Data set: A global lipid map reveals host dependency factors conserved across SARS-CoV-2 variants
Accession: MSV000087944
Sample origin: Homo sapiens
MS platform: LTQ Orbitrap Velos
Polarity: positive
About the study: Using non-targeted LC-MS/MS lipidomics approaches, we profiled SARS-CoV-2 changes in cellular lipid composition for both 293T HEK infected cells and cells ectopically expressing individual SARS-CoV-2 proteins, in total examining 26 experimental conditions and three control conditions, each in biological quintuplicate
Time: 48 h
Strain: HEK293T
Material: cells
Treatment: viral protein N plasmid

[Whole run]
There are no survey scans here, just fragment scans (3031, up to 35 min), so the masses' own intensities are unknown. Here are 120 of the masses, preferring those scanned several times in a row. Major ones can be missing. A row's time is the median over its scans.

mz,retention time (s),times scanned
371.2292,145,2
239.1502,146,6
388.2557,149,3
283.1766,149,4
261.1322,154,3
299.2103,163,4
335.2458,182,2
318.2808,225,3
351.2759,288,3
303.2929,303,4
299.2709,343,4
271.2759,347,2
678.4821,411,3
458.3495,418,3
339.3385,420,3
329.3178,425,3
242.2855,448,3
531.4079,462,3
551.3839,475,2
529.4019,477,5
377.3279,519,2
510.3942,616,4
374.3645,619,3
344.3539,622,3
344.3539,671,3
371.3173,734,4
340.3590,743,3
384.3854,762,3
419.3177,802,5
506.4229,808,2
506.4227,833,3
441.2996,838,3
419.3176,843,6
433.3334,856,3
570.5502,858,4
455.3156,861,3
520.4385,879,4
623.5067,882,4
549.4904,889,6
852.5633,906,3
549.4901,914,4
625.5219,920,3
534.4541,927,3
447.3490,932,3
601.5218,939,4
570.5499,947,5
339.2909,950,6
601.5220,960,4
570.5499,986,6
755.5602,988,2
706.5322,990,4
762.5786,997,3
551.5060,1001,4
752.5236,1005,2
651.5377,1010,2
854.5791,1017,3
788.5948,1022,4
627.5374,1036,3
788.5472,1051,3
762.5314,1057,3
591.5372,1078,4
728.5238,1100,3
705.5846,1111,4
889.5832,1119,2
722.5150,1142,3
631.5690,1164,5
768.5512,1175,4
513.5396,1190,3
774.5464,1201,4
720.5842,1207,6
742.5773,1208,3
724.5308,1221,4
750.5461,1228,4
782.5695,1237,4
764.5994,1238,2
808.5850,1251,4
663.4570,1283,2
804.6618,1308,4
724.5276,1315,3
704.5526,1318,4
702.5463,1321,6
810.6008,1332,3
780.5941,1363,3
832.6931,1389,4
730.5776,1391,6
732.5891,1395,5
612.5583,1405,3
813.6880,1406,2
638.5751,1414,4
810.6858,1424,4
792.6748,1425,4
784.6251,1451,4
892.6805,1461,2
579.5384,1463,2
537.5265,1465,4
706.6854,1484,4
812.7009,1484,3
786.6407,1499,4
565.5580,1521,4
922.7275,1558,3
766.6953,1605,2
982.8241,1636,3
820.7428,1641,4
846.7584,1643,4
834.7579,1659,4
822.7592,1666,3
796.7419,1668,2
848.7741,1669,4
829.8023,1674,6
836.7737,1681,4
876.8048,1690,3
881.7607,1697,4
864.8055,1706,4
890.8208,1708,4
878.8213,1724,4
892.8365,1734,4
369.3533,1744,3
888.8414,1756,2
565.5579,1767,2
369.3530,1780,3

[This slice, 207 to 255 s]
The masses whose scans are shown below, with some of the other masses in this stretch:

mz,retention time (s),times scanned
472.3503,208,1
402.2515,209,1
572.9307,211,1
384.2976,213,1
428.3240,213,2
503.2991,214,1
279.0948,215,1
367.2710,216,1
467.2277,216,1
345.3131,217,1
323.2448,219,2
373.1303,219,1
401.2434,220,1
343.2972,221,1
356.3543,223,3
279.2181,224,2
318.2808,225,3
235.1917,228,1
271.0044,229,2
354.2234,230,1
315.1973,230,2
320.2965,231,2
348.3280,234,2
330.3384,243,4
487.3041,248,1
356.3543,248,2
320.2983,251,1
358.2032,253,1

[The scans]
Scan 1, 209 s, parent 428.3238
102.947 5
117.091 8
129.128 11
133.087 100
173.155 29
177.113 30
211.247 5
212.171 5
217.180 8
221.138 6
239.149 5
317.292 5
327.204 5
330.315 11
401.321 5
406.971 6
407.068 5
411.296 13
Tentatively CCCCCCOCCOCCOCCOCCOCCOCCOCCO (C20H42O8, [M+NH4]+). Class: Organooxygen compounds.
Candidates for C20H42O8 [M+NH4]+, with the chance of each: CCCCCCOCCOCCOCCOCCOCCOCCOCCO, p=0.50; CCC(C)CCOCCOCCOCCOCCOCCOCCOCCO, p=0.10; CC(C)(C)CCOCCOCCOCCOCCOCCOCCOCCO, p=0.06; CCCC(C)COCCOCCOCCOCCOCCOCCOCCO, p=0.03; something else, p=0.31
Annotated peaks: 411.296: C20H43O8+; 217.180: C12H25O3+; 177.113: C8H17O4+; 173.155: C10H21O2+; 133.087: C6H13O3+; 129.128: C8H17O+; 117.091: C6H13O2+

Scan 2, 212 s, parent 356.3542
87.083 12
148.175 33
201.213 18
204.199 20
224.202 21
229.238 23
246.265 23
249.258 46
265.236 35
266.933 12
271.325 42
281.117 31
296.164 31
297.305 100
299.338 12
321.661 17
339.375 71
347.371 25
Best ion formula, uncertain: C22H46NO2+. Much of the strong signal is not assigned to this ion.

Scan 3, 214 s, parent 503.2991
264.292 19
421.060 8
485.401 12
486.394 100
Best ion formula, uncertain: C24H43N2O9+. Another ion of the same compound would help confirm this. Much of the strong signal is not assigned to this ion.

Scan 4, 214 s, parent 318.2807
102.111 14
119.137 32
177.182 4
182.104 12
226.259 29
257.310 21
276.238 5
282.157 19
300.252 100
Best ion formula, uncertain: C21H36NO+. This scan alone may not settle the call. Much of the strong signal is not assigned to this ion.

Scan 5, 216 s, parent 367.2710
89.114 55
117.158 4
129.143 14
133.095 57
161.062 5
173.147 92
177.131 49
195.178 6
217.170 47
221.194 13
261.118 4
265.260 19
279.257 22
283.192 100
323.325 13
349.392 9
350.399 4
Ion formula C18H39O7+; adduct and structure open. This scan alone may not settle the call. Much of the strong signal is not assigned to this ion.

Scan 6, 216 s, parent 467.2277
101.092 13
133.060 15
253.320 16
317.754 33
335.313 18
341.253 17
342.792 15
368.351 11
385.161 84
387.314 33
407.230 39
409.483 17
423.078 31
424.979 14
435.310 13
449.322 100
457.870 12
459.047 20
Best ion formula, uncertain: C22H36NaO9+. Another ion of the same compound would help confirm this. Much of the strong signal is not assigned to this ion.

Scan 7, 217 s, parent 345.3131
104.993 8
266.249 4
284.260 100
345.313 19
Best ion formula, uncertain: C19H41N2O3+.
Candidates for C19H40N2O3 [M+H]+, with the chance of each: C[N+](C)([O-])CCCNC(=O)CCCCCCCCCCCCCO (in silico), p=0.13; something else, p=0.87
Annotated peaks: 345.313: C19H41N2O3+ (precursor); 284.260: C17H34NO2+; 266.249: C17H32NO+

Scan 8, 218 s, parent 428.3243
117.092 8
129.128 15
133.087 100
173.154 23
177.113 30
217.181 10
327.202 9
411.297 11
Tentatively CCCCCCOCCOCCOCCOCCOCCOCCOCCO (C20H42O8, [M+NH4]+).
Candidates for C20H42O8 [M+NH4]+, with the chance of each: CCCCCCOCCOCCOCCOCCOCCOCCOCCO, p=0.51; CCC(C)CCOCCOCCOCCOCCOCCOCCOCCO, p=0.10; CC(C)(C)CCOCCOCCOCCOCCOCCOCCOCCO, p=0.06; CCCC(C)COCCOCCOCCOCCOCCOCCOCCO, p=0.03; something else, p=0.30
Annotated peaks: 411.297: C20H43O8+; 217.181: C12H25O3+; 177.113: C8H17O4+; 173.154: C10H21O2+; 133.087: C6H13O3+; 129.128: C8H17O+; 117.092: C6H13O2+

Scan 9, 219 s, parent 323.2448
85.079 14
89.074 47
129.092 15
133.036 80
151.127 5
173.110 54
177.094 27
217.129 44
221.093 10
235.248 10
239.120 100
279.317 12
Ion formula C16H35O6+; adduct and structure open. This scan alone may not settle the call. Much of the strong signal is not assigned to this ion.

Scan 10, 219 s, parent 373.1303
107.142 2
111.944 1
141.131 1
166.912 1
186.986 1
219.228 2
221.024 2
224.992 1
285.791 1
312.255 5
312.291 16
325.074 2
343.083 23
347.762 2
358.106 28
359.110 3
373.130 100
C20H21O7+; most likely C20H20O7 as [M+H]+. No structure assigned.
Annotated peaks: 373.130: C20H21O7+ (precursor); 358.106: C19H18O7+•; 343.083: C18H15O7+

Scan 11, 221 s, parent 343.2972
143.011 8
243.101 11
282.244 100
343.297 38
Best ion formula, uncertain: C19H39N2O3+.
Candidates for C19H38N2O3 [M+H]+, with the chance of each: Lauramidopropyl betaine, CCCCCCCCCCCC(=O)NCCC[N+](C)(C)CC(=O)[O-], p=0.10; something else, p=0.90
Annotated peaks: 343.297: C19H39N2O3+ (precursor); 282.244: C17H32NO2+

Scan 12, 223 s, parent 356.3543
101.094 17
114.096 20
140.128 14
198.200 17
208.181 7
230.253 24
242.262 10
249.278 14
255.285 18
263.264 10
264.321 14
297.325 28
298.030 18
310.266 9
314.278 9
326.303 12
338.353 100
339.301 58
Best ion formula, uncertain: C22H46NO2+. This scan alone may not settle the call. Much of the strong signal is not assigned to this ion.

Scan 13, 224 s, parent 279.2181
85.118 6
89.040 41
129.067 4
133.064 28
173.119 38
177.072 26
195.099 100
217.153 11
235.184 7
Ion formula C14H31O5+; adduct and structure open. This scan alone may not settle the call. Much of the strong signal is not assigned to this ion.

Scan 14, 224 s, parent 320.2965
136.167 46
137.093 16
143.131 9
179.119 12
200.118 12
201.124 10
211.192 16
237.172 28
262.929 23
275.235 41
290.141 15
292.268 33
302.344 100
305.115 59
Best ion formula, uncertain: C21H38NO+. This scan alone may not settle the call. Much of the strong signal is not assigned to this ion.

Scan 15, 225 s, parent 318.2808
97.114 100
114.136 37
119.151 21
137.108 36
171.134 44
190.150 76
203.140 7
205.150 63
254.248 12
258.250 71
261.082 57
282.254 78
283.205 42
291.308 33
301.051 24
Ion formula C21H36NO+; adduct and structure open. This scan alone may not settle the call. Much of the strong signal is not assigned to this ion.

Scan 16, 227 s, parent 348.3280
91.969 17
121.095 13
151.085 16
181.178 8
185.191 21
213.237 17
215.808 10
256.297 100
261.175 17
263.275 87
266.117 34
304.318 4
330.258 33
Best ion formula, uncertain: C23H42NO+. This scan alone may not settle the call.

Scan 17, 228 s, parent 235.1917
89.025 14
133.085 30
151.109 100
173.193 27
Best ion formula, uncertain: C12H27O4+. This scan alone may not settle the call. Much of the strong signal is not assigned to this ion.

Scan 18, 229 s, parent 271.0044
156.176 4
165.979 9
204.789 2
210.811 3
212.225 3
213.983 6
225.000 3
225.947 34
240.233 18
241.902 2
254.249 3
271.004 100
Reads as inorganic or metal-containing ion.

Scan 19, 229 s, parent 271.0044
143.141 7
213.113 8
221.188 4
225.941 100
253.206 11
Reads as inorganic or metal-containing ion. This scan alone may not settle the call.

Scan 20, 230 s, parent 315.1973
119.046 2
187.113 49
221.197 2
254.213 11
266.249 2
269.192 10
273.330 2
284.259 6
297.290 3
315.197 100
Best ion formula, uncertain: C20H27O3+. This scan alone may not settle the call.
Candidates for C20H26O3 [M+H]+, with the chance of each: CC(C)c1ccc2c(c1)C(=O)CC1C(C)(C(=O)O)CCCC21C, p=0.10; something else, p=0.90
Annotated peaks: 315.197: C20H27O3+ (precursor); 269.192: C19H25O+; 187.113: C13H15O+

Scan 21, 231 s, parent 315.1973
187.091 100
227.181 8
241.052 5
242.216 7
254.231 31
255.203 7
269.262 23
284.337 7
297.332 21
Best ion formula, uncertain: C20H27O3+. This scan alone may not settle the call. Much of the strong signal is not assigned to this ion.

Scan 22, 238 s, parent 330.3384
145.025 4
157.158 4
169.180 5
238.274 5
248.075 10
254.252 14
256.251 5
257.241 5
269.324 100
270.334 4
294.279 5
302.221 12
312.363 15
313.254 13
Best ion formula, uncertain: C20H44NO2+. Much of the strong signal is not assigned to this ion.

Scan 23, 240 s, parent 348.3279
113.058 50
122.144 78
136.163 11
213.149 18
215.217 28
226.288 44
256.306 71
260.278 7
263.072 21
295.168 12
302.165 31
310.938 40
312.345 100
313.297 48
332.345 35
Best ion formula, uncertain: C23H42NO+. This scan alone may not settle the call. Much of the strong signal is not assigned to this ion.

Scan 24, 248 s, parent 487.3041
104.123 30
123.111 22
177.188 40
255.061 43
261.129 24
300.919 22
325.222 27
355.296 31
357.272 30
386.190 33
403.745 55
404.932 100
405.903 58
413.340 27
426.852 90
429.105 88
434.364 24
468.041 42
Best ion formula, uncertain: C24H43N2O8+. Another ion of the same compound would help confirm this. Much of the strong signal is not assigned to this ion.

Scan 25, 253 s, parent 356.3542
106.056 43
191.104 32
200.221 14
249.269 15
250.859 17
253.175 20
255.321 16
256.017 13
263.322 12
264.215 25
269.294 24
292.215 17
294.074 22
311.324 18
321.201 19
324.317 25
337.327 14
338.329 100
Best ion formula, uncertain: C22H46NO2+. Much of the strong signal is not assigned to this ion.

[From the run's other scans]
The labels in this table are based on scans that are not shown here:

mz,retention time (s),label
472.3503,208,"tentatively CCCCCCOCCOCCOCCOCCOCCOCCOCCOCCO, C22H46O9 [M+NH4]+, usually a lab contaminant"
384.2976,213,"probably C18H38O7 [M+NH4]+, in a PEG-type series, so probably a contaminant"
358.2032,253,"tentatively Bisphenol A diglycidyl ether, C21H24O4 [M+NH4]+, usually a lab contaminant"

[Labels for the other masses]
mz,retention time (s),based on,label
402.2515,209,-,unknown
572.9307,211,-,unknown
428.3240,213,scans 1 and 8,"tentatively CCCCCCOCCOCCOCCOCCOCCOCCOCCO, C20H42O8 [M+NH4]+, usually a lab contaminant"
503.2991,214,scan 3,tentatively C24H43N2O9+ (the spectrum may be mixed)
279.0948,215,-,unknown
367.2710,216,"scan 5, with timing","probably [M+H]+ of the molecule that gives 384.2976 (C18H38O7), in a PEG-type series, so probably a contaminant"
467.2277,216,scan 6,tentatively C22H36NaO9+ (the spectrum may be mixed)
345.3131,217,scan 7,tentatively C19H41N2O3+
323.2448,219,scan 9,probably C16H35O6+ (the spectrum may be mixed)
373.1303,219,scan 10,probably C20H20O7 [M+H]+
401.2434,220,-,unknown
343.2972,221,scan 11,tentatively C19H39N2O3+
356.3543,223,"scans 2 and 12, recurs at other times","tentatively C22H46NO2+ (the spectrum may be mixed) (perhaps background, or a peak's tail)"
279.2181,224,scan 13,probably C14H31O5+ (the spectrum may be mixed)
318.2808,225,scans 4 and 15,tentatively C21H36NO+ (the spectrum may be mixed)
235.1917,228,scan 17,tentatively C12H27O4+ (the spectrum may be mixed)
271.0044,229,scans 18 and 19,probably an inorganic or metal-containing ion
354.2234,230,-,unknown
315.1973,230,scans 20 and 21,tentatively C20H27O3+
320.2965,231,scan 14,tentatively C21H38NO+ (the spectrum may be mixed)
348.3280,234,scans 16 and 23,tentatively C23H42NO+
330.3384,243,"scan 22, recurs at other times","tentatively C20H44NO2+ (the spectrum may be mixed) (perhaps background, or a peak's tail)"
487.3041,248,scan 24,tentatively C24H43N2O8+ (the spectrum may be mixed)
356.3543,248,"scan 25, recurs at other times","tentatively C22H46NO2+ (the spectrum may be mixed) (perhaps background, or a peak's tail)"
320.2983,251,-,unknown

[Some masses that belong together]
- At 213 s, 2 masses probably come from one molecule, C18H38O7, in a PEG-type series, so probably a contaminant: 384.2976 [M+NH4]+ and 367.2710 [M+H]+.